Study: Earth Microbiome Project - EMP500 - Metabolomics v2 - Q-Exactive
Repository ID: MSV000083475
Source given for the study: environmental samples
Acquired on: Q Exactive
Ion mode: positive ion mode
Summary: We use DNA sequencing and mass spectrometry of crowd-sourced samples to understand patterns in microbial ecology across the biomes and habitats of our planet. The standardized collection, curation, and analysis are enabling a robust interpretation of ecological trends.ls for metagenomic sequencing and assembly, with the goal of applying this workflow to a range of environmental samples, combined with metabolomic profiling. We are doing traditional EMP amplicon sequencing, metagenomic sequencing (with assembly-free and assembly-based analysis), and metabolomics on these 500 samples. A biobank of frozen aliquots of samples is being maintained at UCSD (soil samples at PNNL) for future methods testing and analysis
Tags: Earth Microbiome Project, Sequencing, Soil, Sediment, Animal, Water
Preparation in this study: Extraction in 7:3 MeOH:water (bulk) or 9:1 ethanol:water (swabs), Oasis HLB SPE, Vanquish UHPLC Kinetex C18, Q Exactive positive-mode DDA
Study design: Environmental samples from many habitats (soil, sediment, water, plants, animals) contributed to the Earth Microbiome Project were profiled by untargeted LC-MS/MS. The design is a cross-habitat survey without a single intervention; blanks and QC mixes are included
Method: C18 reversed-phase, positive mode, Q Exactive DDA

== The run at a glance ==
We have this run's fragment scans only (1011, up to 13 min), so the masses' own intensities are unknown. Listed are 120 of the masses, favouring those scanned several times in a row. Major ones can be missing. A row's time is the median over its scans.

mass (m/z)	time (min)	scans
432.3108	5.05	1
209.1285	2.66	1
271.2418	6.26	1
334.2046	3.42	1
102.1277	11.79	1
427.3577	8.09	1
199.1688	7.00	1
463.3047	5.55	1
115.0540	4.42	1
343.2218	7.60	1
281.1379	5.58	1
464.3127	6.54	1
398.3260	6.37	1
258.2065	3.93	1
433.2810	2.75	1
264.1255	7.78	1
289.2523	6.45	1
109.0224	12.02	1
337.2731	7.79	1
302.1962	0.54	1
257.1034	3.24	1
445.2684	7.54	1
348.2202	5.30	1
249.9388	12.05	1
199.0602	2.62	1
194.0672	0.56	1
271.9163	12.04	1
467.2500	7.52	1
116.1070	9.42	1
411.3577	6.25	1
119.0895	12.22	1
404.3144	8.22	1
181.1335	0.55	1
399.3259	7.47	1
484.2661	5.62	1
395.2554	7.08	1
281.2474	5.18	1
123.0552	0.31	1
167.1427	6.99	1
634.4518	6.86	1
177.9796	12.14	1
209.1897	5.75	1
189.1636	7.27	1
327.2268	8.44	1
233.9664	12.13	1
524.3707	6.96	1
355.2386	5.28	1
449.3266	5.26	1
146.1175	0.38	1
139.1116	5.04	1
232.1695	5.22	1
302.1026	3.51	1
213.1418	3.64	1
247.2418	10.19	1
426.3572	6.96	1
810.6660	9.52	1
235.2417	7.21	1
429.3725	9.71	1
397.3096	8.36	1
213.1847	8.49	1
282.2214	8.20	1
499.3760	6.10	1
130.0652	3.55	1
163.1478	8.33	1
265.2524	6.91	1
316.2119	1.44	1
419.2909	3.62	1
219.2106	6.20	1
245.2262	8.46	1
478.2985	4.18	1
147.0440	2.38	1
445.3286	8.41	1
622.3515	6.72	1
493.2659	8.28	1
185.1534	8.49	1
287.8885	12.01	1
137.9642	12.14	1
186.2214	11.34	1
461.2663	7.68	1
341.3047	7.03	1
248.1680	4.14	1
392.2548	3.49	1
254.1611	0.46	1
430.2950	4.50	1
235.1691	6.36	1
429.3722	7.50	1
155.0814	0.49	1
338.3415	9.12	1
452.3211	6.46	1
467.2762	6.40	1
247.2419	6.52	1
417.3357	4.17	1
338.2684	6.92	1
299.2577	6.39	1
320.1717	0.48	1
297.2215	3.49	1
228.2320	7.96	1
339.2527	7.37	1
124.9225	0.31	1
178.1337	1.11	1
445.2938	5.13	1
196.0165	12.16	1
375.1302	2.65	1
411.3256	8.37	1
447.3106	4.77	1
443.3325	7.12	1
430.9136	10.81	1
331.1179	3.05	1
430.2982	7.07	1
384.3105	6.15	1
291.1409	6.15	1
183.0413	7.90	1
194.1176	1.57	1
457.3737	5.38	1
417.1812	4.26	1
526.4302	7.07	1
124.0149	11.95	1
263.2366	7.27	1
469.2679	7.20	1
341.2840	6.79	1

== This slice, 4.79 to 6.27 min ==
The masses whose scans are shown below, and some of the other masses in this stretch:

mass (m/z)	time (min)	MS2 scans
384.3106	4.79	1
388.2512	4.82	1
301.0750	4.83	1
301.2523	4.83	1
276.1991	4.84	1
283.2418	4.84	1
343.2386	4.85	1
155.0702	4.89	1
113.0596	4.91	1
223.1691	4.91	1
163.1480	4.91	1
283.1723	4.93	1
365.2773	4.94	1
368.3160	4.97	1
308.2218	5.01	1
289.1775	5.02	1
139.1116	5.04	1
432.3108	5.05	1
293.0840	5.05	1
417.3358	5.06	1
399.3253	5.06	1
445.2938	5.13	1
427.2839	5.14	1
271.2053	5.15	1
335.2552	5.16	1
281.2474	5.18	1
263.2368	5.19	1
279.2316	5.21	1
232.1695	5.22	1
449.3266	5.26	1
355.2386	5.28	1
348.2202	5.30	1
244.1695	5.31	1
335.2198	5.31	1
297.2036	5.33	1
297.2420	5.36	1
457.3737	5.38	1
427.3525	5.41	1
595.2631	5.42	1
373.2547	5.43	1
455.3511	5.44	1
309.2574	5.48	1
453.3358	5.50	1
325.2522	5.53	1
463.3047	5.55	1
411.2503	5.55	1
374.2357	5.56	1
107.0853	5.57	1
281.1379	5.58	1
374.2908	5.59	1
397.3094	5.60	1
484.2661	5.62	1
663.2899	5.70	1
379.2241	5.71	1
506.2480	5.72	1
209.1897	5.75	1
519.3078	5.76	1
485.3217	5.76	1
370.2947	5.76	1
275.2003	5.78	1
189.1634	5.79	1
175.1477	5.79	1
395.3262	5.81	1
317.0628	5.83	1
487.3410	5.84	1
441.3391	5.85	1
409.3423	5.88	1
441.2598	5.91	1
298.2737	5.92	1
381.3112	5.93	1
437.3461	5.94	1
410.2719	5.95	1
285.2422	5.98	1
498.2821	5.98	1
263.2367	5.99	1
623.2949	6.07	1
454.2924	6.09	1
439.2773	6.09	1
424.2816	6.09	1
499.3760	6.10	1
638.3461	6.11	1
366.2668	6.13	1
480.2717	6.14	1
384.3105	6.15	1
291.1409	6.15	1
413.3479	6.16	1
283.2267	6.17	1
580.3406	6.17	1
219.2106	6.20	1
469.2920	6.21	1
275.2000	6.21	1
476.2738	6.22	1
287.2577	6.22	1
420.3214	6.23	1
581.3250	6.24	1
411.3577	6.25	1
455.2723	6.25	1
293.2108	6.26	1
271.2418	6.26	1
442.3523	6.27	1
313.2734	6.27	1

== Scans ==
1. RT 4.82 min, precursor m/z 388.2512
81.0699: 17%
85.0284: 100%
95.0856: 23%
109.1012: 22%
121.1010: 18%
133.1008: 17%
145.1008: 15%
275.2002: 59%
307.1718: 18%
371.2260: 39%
Tentative composition C20H38NO4S+. This ion alone may not settle the call.

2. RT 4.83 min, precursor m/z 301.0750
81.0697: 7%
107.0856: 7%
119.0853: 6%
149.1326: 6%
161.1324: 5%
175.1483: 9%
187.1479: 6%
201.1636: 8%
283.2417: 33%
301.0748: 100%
Tentative composition C18H15NaOP+. This ion alone may not settle the call.

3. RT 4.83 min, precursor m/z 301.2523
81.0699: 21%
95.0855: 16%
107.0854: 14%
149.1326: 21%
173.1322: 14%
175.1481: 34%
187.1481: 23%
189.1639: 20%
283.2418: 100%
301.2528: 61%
The ion is C21H33O+.

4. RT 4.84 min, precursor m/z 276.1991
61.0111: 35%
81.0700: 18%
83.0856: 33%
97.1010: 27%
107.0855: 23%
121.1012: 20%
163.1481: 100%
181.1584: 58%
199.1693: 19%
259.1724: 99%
Precursor loses NH3 to 259.1724. Small ions: 97.1010 C7H13+, 83.0856 C6H11+. Candidate ion formulas, none certain: C14H30NO2S+ 0.87. The first would be C14H29NO2S as [M+H]+.

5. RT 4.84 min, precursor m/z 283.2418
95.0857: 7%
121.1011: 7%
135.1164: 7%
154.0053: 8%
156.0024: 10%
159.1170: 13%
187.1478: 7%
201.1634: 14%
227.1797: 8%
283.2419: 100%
Precursor loses C4H8 to 227.1797. Tentative composition C21H31+.

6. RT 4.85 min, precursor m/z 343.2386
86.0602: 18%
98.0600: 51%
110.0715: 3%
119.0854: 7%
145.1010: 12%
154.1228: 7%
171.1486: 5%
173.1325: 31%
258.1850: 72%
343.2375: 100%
Small ions: 173.1325 C13H17+, 154.1228 C9H16NO+, 145.1010 C11H13+, 98.0600 C5H8NO+, 86.0602 C4H8NO+. Candidate ion formulas, none certain: C21H31N2O2+ 0.31.

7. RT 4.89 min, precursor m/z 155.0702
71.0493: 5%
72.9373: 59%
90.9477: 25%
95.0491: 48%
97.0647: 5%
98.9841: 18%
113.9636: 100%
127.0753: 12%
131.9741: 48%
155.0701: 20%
Precursor loses CO to 127.0753, C2H4O2 to 95.0491. The ion is C8H11O3+. Much of the strong signal is not assigned to this ion.

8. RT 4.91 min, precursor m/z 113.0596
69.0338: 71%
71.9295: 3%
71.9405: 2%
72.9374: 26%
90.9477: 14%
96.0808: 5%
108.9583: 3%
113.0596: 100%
[M+H-H2O]+ of C6H10O3, probably (Hydroxyethyl)methacrylate, C=C(C)C(=O)OCCO.
Chance of each structure for C6H10O3 [M+H-H2O]+: (Hydroxyethyl)methacrylate, C=C(C)C(=O)OCCO: 0.71; other: 0.29

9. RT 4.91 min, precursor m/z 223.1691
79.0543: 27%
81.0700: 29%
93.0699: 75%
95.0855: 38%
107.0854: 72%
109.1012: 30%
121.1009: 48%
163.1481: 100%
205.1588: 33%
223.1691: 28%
The ion is C14H23O2+.

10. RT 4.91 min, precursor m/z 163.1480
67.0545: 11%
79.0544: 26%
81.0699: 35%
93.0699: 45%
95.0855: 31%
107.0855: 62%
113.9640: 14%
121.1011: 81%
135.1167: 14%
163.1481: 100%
Precursor ion composition C12H19+; no structure assigned.

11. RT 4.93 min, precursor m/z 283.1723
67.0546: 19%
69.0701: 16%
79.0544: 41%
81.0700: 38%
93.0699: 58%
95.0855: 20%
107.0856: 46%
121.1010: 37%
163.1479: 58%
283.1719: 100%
Tentative composition C16H27O2S+. This ion alone may not settle the call.

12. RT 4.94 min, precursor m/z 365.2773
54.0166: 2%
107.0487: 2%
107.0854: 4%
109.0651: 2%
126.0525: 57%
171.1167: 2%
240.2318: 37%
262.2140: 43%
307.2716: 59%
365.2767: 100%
Lauramidopropyl betaine, CCCCCCCCCCCC(=O)NCCC[N+](C)(C)CC(=O)[O-] or a close isomer (C19H38N2O3, [M+Na]+).

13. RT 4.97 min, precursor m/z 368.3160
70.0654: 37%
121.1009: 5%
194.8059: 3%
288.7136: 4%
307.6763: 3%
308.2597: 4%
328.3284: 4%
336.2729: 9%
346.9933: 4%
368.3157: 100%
Tentative composition C22H42NO3+.
Chance of each structure for C22H41NO3 [M+H]+: nonyl 1-octanoylpyrrolidine-2-carboxylate, CCCCCCCCCOC(=O)C1CCCN1C(=O)CCCCCCC: 0.09; dodecyl 1-pentanoylpyrrolidine-2-carboxylate, CCCCCCCCCCCCOC(=O)C1CCCN1C(=O)CCCC: 0.04; other: 0.87

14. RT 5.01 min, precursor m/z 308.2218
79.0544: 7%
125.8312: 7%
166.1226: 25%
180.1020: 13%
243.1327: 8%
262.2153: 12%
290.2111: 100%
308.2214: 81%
Precursor loses H2O to 290.2111, CH2O2 to 262.2153. [M+H]+ of C18H29NO3; best candidate, uncertain: O=C(O)CC1(CN2CC3(CCCCC3)CC2=O)CCCCC1.
Chance of each structure for C18H29NO3 [M+H]+: O=C(O)CC1(CN2CC3(CCCCC3)CC2=O)CCCCC1: 0.62; CC1CCC(C)C(C2=C(O)C3(CCC(CO)CC3)NC2=O)C1: 0.06; other: 0.32

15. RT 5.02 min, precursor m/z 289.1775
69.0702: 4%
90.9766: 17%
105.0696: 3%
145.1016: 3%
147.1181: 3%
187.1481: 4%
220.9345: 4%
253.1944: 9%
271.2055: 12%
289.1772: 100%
Tentative composition C16H26NaO3+. This ion alone may not settle the call.

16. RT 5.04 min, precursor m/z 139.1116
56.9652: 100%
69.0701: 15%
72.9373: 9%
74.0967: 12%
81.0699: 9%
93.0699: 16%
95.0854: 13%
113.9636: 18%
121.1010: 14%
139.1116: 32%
Precursor loses H2O to 121.1010, C2H6O to 93.0699. The ion is C9H15O+. Much of the strong signal is not assigned to this ion.

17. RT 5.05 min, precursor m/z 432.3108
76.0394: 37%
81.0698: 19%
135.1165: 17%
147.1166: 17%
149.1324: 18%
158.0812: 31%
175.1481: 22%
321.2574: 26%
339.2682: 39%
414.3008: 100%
Putatively Glycoursodeoxycholic acid (C26H43NO5, [M+H-H2O]+): OC(=O)CNC(=O)CCC(C)C1CCC2C3C(O)CC4CC(O)CCC4(C)C3CCC12C

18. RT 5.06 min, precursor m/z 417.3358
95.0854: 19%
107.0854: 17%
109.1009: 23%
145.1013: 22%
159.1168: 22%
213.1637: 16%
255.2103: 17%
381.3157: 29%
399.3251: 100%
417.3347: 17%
The ion is C27H45O3+.

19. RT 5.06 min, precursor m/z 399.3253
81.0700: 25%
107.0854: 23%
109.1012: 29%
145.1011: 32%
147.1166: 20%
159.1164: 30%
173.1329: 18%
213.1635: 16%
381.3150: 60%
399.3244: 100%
The ion is C27H43O2+.

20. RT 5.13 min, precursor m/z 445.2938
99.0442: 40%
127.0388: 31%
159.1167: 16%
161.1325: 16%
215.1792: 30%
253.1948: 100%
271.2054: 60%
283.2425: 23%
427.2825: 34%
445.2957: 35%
The ion is C27H41O5+. Likely class: Steroids and steroid derivatives.

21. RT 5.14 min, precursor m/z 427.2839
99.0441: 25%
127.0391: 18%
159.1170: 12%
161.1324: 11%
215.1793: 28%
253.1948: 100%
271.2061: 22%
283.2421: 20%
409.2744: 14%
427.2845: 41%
The ion is C27H39O4+.

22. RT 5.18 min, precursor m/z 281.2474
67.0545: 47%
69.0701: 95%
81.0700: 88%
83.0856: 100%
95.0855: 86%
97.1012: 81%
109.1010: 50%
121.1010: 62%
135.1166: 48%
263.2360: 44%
The ion is C18H33O2+. Likely class: Fatty Acyls.

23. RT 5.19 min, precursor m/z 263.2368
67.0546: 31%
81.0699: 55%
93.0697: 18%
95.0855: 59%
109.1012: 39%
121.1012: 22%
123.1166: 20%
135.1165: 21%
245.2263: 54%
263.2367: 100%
The ion is C18H31O+.

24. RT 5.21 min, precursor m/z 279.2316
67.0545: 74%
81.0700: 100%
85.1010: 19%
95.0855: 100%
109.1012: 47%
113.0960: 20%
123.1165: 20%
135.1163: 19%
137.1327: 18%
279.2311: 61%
The ion is C18H31O2+.

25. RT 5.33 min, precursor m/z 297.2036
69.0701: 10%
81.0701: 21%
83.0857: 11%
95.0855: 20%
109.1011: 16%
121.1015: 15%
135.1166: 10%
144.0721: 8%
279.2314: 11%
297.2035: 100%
Tentative composition C15H30NaO4+. This ion alone may not settle the call.

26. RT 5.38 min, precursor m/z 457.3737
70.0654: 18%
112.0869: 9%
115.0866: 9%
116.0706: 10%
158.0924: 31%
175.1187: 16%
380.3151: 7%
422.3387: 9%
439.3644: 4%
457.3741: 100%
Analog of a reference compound (CC(CCC(=O)NC(CCCN=C(N)N)C(=O)O)C1CCC2C3CCC4CC(O)CCC4(C)C3CCC12C); mass difference -76.0313, -C6H4. Ion C24H49N4O4+, neutral C24H48N4O4. The scaffold is a hypothesis.

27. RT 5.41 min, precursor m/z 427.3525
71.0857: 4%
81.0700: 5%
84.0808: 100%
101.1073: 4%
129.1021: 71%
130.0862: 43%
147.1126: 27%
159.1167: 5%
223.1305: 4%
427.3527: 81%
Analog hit: FA 16:1 amide of lysine | [M+H]+ | delta +44.0262 | +C2H4O. So [M+H]+ of C24H46N2O4.

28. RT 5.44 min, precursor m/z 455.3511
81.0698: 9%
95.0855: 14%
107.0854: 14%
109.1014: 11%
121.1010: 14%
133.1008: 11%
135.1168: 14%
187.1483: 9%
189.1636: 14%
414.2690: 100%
The ion is C30H47O3+.

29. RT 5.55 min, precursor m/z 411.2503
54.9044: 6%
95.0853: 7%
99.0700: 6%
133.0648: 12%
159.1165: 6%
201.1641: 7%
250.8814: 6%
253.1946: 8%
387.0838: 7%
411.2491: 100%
The ion is C24H36NaO4+. This ion alone may not settle the call.

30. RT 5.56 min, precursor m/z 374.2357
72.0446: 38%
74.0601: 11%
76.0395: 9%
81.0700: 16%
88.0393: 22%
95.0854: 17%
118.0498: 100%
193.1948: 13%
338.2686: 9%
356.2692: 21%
Level 4: C19H35NO4S | [M+H]+.

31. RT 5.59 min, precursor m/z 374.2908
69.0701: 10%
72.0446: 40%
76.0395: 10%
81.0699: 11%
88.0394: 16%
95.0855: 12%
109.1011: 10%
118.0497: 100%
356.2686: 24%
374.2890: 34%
Tentative composition C20H40NO5+. This scan alone may not settle the call.

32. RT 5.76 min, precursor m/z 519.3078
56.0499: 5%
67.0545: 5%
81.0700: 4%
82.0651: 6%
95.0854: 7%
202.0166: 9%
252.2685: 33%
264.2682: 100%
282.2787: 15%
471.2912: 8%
Tentative composition C33H43O5+. This scan alone may not settle the call. Much of the strong signal is not assigned to this ion.

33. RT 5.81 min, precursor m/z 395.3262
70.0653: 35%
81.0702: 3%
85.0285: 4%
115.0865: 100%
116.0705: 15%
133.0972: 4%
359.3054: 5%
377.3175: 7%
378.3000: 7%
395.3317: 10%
Ion C23H43N2O3+, likely [M+H]+ of C23H42N2O3; structure open. Likely class: Carboxylic acids and derivatives.

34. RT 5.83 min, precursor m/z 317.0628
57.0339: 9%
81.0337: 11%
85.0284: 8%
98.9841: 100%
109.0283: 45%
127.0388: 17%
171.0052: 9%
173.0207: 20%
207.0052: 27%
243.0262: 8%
The ion is C9H18O10P+.

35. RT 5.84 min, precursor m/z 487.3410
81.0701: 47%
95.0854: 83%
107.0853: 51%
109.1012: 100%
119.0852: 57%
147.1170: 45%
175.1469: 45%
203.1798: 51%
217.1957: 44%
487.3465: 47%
The ion is C30H47O5+.

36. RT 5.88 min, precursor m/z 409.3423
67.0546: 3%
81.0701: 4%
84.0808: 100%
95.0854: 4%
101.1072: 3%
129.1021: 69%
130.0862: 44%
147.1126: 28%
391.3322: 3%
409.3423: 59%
C24H44N2O3, seen as [M+H]+: FA 18:2 amide of lysine.

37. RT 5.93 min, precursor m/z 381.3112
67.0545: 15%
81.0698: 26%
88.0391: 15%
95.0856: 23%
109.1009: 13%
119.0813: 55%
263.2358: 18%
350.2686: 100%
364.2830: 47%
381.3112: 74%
Ion C22H41N2O3+, likely [M+H]+ of C22H40N2O3; structure open.

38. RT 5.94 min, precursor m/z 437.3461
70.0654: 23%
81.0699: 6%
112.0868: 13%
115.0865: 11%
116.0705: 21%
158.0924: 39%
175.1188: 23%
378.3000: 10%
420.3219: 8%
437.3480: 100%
Ion C24H45N4O3+, likely [M+H]+ of C24H44N4O3; structure open.

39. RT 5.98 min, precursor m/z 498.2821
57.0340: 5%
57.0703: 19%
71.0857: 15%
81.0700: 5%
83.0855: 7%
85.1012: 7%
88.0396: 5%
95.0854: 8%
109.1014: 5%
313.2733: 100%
The ion is C22H45NO9P+.

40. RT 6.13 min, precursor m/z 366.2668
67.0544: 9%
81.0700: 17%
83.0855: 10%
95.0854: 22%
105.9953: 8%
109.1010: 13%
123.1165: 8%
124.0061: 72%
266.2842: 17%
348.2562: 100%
Ion C18H40NO4S+, likely [M+H]+ of C18H39NO4S; structure open.
Chance of each structure for C18H39NO4S [M+H]+: 2-amino-3-hydroxy-octadecane-1-sulfonate, CCCCCCCCCCCCCCCC(O)C(N)CS(=O)(=O)O: 0.49; other: 0.51

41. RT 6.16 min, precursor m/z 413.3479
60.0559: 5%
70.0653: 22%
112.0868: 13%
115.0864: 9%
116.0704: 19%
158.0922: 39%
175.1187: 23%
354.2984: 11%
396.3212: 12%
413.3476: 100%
[M+H]+, C22H44N4O3, CCCCCCCCCCCCCCCC(=O)NC(CCCNC(=N)N)C(=O)O, C16:0 N-Acyl Arginine [level 2] The spectrum does not place double bonds or branches.

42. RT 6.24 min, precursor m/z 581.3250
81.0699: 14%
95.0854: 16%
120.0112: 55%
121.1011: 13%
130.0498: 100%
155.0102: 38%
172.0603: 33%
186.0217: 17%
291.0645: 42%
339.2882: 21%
Small ions: 172.0603 C7H10NO4+, 130.0498 C5H8NO3+, 121.1011 C9H13+, 95.0854 C7H11+, 81.0699 C6H9+.

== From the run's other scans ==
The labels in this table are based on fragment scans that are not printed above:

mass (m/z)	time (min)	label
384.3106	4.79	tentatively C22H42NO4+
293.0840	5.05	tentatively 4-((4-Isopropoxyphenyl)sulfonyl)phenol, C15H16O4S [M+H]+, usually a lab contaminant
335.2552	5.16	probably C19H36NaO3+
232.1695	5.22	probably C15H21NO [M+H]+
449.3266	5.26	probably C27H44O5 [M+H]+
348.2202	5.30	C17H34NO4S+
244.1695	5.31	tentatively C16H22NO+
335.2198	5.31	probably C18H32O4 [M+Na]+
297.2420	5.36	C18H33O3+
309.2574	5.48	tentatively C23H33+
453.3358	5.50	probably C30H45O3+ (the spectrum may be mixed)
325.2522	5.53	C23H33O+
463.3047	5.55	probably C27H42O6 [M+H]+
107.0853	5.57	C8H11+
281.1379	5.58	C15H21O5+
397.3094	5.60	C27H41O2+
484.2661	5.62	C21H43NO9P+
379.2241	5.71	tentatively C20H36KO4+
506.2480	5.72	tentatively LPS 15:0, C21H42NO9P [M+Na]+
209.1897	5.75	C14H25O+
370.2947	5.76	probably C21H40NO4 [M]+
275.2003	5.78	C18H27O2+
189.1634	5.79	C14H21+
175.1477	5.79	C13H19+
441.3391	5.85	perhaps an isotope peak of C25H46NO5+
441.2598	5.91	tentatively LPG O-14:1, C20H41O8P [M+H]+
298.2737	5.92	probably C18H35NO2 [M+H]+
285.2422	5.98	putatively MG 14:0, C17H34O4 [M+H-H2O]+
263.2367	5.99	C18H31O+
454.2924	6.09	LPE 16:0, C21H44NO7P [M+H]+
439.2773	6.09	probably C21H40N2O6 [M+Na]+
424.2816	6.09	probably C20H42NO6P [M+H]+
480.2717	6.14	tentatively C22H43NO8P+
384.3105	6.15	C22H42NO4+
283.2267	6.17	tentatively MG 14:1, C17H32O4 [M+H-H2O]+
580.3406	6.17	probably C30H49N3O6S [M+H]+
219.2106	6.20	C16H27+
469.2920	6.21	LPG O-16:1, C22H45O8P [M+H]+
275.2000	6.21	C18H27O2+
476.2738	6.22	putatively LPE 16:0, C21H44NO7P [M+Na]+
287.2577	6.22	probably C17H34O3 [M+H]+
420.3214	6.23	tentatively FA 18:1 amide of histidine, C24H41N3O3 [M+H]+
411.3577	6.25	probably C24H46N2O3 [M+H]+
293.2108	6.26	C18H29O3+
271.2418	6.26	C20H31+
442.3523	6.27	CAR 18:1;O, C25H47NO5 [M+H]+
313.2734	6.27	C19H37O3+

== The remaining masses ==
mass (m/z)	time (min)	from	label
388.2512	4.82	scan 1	tentatively C20H38NO4S+
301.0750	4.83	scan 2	tentatively C18H15NaOP+
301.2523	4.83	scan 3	C21H33O+
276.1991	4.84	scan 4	unlabelled
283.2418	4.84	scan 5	tentatively C21H31+
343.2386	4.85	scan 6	unlabelled
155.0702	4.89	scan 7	probably C8H11O3+ (the spectrum may be mixed)
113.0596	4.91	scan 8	likely (Hydroxyethyl)methacrylate, C6H10O3 [M+H-H2O]+, usually a lab contaminant
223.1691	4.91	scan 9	C14H23O2+
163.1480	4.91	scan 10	C12H19+
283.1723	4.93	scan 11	tentatively C16H27O2S+
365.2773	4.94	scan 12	Lauramidopropyl betaine or an isomer, C19H38N2O3 [M+Na]+, usually a lab contaminant
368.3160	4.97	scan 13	tentatively C22H42NO3+
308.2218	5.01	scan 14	tentatively O=C(O)CC1(CN2CC3(CCCCC3)CC2=O)CCCCC1, C18H29NO3 [M+H]+
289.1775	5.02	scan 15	tentatively C16H26NaO3+
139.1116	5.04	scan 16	probably C9H15O+ (the spectrum may be mixed)
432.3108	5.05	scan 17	putatively Glycoursodeoxycholic acid, C26H43NO5 [M+H-H2O]+
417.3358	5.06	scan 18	C27H45O3+
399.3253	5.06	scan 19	C27H43O2+
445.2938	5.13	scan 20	C27H41O5+
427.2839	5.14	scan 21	C27H39O4+
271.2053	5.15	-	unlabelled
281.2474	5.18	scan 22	C18H33O2+
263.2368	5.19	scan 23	C18H31O+
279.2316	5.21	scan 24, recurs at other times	C18H31O2+ (perhaps background, or a peak's tail)
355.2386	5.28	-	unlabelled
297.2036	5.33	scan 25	tentatively C15H30NaO4+
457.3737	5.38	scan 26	C24H49N4O4+
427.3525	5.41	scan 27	probably C24H46N2O4 [M+H]+
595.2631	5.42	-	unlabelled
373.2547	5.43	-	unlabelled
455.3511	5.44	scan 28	probably C30H47O3+
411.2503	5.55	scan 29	probably C24H36NaO4+
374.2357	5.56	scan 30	probably C19H35NO4S [M+H]+
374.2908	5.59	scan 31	tentatively C20H40NO5+
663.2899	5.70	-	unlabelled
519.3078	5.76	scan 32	tentatively C33H43O5+ (the spectrum may be mixed)
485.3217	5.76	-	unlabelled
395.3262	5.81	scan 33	probably C23H42N2O3 [M+H]+
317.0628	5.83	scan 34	C9H18O10P+
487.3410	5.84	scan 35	C30H47O5+
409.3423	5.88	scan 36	putatively FA 18:2 amide of lysine, C24H44N2O3 [M+H]+
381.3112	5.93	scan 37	probably C22H40N2O3 [M+H]+
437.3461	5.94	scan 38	probably C24H44N4O3 [M+H]+
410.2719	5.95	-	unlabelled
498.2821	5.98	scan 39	C22H45NO9P+
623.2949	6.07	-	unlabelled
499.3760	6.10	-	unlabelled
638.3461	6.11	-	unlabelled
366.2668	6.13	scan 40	probably C18H39NO4S [M+H]+
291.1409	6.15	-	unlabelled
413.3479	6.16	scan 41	putatively C16:0 N-Acyl Arginine or an isomer, C22H44N4O3 [M+H]+
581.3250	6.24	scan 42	unlabelled
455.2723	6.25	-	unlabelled